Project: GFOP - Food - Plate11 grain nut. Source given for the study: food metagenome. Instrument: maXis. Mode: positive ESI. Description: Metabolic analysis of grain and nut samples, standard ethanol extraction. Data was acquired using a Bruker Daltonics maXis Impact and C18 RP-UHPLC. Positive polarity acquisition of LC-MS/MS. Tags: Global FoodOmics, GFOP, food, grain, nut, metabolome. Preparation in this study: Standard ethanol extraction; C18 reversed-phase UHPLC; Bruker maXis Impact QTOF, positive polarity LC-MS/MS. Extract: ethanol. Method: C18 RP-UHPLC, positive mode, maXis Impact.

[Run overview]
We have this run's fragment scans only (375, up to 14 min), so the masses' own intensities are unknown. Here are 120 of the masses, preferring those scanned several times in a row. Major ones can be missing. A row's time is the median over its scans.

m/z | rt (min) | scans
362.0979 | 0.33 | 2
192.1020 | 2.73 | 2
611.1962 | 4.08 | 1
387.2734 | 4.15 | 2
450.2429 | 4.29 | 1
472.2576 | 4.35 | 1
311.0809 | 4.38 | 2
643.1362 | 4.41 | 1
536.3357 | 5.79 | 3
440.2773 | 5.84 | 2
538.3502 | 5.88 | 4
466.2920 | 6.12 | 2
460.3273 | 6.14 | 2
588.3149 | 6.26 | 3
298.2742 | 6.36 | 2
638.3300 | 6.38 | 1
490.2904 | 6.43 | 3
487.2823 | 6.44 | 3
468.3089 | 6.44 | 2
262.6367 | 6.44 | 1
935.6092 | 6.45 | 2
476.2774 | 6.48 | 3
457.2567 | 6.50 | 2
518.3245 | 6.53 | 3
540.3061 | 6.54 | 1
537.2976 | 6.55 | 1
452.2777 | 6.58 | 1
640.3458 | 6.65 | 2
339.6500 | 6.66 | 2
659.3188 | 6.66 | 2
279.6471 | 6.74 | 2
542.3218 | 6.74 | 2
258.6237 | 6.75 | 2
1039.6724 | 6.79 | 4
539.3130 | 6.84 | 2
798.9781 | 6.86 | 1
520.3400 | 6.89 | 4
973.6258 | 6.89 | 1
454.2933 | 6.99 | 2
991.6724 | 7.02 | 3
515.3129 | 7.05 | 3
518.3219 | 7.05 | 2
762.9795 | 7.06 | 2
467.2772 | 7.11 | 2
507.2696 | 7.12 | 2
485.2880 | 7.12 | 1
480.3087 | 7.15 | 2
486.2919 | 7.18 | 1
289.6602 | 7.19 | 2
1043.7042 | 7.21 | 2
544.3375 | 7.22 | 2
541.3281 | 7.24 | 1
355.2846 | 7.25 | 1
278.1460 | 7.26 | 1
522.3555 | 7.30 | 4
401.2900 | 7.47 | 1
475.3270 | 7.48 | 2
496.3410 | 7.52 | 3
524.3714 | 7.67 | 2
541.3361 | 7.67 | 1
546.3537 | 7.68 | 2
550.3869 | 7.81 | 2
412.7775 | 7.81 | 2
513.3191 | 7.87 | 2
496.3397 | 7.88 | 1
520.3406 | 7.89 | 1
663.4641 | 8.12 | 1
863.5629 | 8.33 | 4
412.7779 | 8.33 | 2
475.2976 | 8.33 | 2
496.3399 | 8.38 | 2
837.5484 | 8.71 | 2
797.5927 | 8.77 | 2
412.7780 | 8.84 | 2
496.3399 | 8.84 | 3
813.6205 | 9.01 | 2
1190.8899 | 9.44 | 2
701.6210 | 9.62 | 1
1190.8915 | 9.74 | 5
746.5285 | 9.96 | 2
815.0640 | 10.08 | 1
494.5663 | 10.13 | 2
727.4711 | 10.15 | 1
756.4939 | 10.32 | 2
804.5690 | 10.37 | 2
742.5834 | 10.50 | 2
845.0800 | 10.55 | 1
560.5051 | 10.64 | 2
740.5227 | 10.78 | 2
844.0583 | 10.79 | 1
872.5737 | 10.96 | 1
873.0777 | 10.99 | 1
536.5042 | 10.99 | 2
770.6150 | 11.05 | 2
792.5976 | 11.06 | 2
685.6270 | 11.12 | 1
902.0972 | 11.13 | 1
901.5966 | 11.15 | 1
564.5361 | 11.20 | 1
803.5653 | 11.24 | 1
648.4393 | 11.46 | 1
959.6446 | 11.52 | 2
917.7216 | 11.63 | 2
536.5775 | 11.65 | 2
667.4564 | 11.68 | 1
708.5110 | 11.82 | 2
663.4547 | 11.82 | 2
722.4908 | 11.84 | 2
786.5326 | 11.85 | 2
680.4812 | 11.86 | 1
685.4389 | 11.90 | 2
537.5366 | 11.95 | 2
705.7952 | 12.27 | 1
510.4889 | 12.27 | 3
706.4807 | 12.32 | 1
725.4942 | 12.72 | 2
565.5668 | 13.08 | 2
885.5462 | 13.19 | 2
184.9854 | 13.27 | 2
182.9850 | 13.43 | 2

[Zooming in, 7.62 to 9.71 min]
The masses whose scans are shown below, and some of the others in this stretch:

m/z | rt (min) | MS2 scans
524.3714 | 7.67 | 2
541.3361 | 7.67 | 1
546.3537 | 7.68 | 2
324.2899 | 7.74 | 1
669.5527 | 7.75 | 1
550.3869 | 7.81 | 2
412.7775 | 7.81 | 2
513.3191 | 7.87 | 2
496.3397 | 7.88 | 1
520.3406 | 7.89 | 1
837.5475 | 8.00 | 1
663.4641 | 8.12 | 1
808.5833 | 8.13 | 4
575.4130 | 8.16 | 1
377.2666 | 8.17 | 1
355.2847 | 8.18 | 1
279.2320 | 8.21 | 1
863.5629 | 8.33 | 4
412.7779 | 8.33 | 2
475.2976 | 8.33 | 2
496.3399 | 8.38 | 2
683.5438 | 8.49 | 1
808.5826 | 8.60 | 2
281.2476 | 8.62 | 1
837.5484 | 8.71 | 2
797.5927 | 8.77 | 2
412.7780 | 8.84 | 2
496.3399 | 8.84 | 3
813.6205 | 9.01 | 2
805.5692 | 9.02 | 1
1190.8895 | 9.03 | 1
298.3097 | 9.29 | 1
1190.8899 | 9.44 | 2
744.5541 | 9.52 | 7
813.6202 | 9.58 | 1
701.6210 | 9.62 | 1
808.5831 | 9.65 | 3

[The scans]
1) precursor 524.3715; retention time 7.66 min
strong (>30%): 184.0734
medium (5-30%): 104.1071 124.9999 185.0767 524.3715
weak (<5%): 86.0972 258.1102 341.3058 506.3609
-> Fragments are those of a lysophosphatidylcholine. Mass fits LPC 18:0, C26H54NO7P, as [M+H]+. The spectrum gives chain length, not branching or attachment site.
Peak assignments:
  104.1071 C5H14NO+
  124.9999 C2H6O4P+
  341.3058 C21H41O3+
  506.3609 C26H53NO6P+ (loss of H2O)
  524.3715 C26H55NO7P+ precursor

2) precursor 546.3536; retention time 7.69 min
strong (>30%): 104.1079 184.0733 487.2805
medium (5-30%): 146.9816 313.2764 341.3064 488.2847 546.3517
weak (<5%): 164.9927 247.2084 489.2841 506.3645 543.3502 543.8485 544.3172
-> Comes out with scan 1, and the two masses fit one molecule, C26H54NO7P, as [M+H]+ there and [M+Na]+ here. A weak lead: LPC 18:0, C26H54NO7P, [M+Na]+. (p = 0.53).
Peak assignments:
  104.1079 C5H14NO+
  146.9816 C2H5NaO4P+
  341.3064 C21H41O3+
  487.2805 C23H45NaO7P+ (loss of C3H9N)
  546.3517 C26H54NNaO7P+ precursor

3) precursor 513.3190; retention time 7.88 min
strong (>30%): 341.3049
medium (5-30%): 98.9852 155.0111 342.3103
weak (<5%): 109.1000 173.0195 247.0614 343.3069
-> Probably LPG 18:0, C24H49O9P, as [M+H]+. (p = 0.74).
Peak assignments:
  98.9852 H4O4P+
  155.0111 C3H8O5P+
  341.3049 C21H41O3+

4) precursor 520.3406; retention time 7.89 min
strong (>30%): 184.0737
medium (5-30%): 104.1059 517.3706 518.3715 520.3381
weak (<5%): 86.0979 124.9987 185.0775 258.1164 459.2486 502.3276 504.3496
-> [M+H]+ of LPC 18:2, C26H50NO7P (rule-based lipid annotation). Double-bond position and branching are not determined.

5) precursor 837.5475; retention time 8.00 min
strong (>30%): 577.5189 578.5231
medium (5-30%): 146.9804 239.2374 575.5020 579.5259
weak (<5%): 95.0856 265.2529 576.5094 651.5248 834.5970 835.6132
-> Likely formula C43H81O13P ([M+H]+, ion C43H82O13P+). (p = 0.98).
Peak assignments:
  239.2374 C16H31O+
  265.2529 C18H33O+
  575.5020 C37H67O4+
  577.5189 C37H69O4+

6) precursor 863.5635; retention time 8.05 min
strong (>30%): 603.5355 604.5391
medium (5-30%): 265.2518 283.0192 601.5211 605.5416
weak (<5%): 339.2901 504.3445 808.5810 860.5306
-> Likely formula C45H83O13P ([M+H]+, ion C45H84O13P+). (p = 0.82).
Peak assignments:
  265.2518 C18H33O+
  601.5211 C39H69O4+
  603.5355 C39H71O4+

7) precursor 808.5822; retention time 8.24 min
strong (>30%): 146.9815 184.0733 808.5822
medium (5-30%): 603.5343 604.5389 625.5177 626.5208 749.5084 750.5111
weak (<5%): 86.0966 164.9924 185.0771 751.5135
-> Best ion formula, uncertain: C44H84NNaO8P+. A better scan would help confirm this. (p = 0.76).
Peak assignments:
  146.9815 C2H5NaO4P+
  749.5084 C41H75NaO8P+ (loss of C3H9N)
  808.5822 C44H84NNaO8P+ precursor

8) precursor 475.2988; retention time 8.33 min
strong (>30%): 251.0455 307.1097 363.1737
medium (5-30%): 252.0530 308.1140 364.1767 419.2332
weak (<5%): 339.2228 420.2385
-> Likely formula C28H43O4P ([M+H]+, ion C28H44O4P+). (p = 0.90).
Peak assignments:
  307.1097 C16H20O4P+
  363.1737 C20H28O4P+

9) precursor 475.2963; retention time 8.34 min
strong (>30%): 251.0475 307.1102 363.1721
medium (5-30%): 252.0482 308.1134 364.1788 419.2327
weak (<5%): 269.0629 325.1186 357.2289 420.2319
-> Likely formula C28H43O4P ([M+H]+, ion C28H44O4P+). (p = 0.90).
Peak assignments:
  251.0475 C12H12O4P+
  307.1102 C16H20O4P+
  363.1721 C20H28O4P+
  364.1788 C20H29O4P+•

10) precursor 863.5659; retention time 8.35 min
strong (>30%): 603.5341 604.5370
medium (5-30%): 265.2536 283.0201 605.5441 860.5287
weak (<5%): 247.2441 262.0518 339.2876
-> Likely formula C45H83O13P ([M+H]+, ion C45H84O13P+). (p = 0.81).
Peak assignments:
  265.2536 C18H33O+
  603.5341 C39H71O4+

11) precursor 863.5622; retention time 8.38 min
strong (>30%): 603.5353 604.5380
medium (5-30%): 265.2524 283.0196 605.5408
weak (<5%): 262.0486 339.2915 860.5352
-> Likely formula C45H83O13P ([M+H]+, ion C45H84O13P+). (p = 0.81).
Peak assignments:
  265.2524 C18H33O+
  603.5353 C39H71O4+

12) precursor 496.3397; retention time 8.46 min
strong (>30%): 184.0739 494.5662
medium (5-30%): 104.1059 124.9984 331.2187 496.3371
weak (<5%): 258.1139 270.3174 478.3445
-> [M+H]+ of LPC 16:0, C24H50NO7P (rule-based lipid annotation).

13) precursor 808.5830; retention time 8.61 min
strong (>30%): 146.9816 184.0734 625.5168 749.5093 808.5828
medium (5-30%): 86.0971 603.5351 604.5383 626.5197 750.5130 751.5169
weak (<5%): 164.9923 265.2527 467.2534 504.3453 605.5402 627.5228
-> Likely formula C44H84NO8P ([M+Na]+, ion C44H84NNaO8P+). (p = 0.71). Likely class: Glycerophospholipids.
Peak assignments:
  86.0971 C5H12N+
  146.9816 C2H5NaO4P+
  164.9923 C2H7NaO5P+
  265.2527 C18H33O+
  467.2534 C23H41NaO6P+
  749.5093 C41H75NaO8P+ (loss of C3H9N)
  808.5828 C44H84NNaO8P+ precursor

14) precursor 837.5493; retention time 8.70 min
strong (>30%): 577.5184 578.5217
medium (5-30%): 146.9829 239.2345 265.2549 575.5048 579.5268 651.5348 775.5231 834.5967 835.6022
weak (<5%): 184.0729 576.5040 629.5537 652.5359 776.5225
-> Likely formula C43H81O13P ([M+H]+, ion C43H82O13P+). (p = 0.96).
Peak assignments:
  575.5048 C37H67O4+
  577.5184 C37H69O4+
  651.5348 C36H76O7P+

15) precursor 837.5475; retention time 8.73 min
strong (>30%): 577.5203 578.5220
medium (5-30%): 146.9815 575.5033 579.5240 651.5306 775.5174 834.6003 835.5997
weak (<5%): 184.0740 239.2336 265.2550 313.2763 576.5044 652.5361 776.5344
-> Probably PI 34:1, C43H81O13P, as [M+H]+. This ion alone may not settle the call. (p = 0.79).
Peak assignments:
  575.5033 C37H67O4+
  577.5203 C37H69O4+
  651.5306 C36H76O7P+

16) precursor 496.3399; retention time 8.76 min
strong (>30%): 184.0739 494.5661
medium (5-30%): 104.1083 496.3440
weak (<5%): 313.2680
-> Ion formula C24H51NO7P+; adduct and structure open. Much of the strong signal is not assigned to this ion.

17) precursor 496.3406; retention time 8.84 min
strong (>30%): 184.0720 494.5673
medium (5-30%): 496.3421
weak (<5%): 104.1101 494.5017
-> Ion formula C24H51NO7P+; adduct and structure open.

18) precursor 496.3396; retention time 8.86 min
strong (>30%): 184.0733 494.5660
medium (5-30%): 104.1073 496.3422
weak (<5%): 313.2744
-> Ion formula C24H51NO7P+; adduct and structure open.

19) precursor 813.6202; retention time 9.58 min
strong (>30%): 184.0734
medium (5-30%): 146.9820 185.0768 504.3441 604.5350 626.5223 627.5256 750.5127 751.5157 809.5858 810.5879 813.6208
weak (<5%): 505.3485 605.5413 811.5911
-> [M+H]+ of PC 38:3, C46H86NO8P. The selected precursor is its M+1 isotope peak. (p = 0.91)

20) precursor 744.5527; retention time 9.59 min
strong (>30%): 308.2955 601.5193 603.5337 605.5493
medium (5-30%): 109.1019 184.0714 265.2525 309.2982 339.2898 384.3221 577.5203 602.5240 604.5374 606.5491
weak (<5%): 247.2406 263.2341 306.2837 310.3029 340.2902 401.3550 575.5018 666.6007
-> Ion formula C41H79NO8P+; adduct and structure open. (p = 0.95). Likely class: Glycerophospholipids.
Peak assignments:
  109.1019 C8H13+
  265.2525 C18H33O+
  308.2955 C20H38NO+
  339.2898 C21H39O3+
  575.5018 C37H67O4+
  577.5203 C37H69O4+
  601.5193 C39H69O4+
  603.5337 C39H71O4+
  605.5493 C39H73O4+

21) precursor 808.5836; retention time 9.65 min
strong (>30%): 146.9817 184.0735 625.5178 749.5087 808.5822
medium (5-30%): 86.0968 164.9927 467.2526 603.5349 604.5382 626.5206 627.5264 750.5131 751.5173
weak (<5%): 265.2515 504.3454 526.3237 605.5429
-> Ion formula C44H84NNaO8P+; adduct and structure open. (p = 0.95).
Peak assignments:
  86.0968 C5H12N+
  146.9817 C2H5NaO4P+
  164.9927 C2H7NaO5P+
  467.2526 C23H41NaO6P+
  504.3454 C26H51NO6P+
  749.5087 C41H75NaO8P+ (loss of C3H9N)

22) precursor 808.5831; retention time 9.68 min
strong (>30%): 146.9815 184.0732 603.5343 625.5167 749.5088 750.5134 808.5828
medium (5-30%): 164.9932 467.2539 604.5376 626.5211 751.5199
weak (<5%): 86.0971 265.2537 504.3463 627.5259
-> Ion formula C44H84NNaO8P+; adduct and structure open. (p = 0.95).
Peak assignments:
  86.0971 C5H12N+
  146.9815 C2H5NaO4P+
  164.9932 C2H7NaO5P+
  467.2539 C23H41NaO6P+
  504.3463 C26H51NO6P+
  749.5088 C41H75NaO8P+ (loss of C3H9N)
  808.5828 C44H84NNaO8P+ precursor

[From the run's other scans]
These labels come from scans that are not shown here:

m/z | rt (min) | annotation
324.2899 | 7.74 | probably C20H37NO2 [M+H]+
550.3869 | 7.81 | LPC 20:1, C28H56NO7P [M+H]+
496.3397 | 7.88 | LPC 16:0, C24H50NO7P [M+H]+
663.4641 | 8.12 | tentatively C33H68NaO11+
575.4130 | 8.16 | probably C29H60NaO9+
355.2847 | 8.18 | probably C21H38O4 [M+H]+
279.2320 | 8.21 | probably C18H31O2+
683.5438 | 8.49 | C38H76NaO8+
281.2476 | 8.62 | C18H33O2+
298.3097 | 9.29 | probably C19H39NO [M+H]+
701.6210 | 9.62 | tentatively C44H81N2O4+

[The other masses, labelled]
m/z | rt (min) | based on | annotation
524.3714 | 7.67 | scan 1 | LPC 18:0, C26H54NO7P [M+H]+
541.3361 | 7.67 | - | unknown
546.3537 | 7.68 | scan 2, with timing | probably [M+Na]+ of the molecule that gives 524.3714 (LPC 18:0)
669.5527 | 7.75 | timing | probably [2M+Na]+ of the molecule that gives 324.2899 (C20H37NO2)
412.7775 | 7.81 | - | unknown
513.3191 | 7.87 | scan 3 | likely LPG 18:0, C24H49O9P [M+H]+
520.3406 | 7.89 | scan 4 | LPC 18:2, C26H50NO7P [M+H]+
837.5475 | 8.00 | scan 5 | probably C43H81O13P [M+H]+
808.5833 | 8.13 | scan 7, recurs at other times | tentatively C44H84NNaO8P+ (perhaps background, or a peak's tail)
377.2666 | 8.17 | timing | probably [M+Na]+ of the molecule that gives 355.2847 (C21H38O4)
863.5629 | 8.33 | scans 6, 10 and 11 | probably C45H83O13P [M+H]+
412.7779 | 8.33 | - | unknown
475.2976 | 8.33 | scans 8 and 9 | probably C28H43O4P [M+H]+
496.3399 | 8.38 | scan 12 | LPC 16:0, C24H50NO7P [M+H]+
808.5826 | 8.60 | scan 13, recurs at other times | probably C44H84NO8P [M+Na]+ (perhaps background, or a peak's tail)
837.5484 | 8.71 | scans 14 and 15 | likely PI 34:1, C43H81O13P [M+H]+
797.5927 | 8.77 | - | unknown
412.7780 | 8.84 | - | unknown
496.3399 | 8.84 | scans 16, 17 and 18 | probably C24H51NO7P+ (the spectrum may be mixed)
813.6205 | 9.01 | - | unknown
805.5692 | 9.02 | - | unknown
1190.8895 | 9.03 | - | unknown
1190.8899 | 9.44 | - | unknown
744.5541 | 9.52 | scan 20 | C41H79NO8P+
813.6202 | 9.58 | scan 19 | perhaps an isotope peak of C46H87NO8P+
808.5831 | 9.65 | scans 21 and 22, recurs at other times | C44H84NNaO8P+ (perhaps background, or a peak's tail)

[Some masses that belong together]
- At 7.67 min, 2 masses probably come from one molecule, LPC 18:0 (C26H54NO7P): 524.3714 [M+H]+ and 546.3537 [M+Na]+.
- At 7.74 min, 2 masses probably come from one molecule, C20H37NO2: 324.2899 [M+H]+ and 669.5527 [2M+Na]+.
- At 8.18 min, 2 masses probably come from one molecule, C21H38O4: 355.2847 [M+H]+ and 377.2666 [M+Na]+.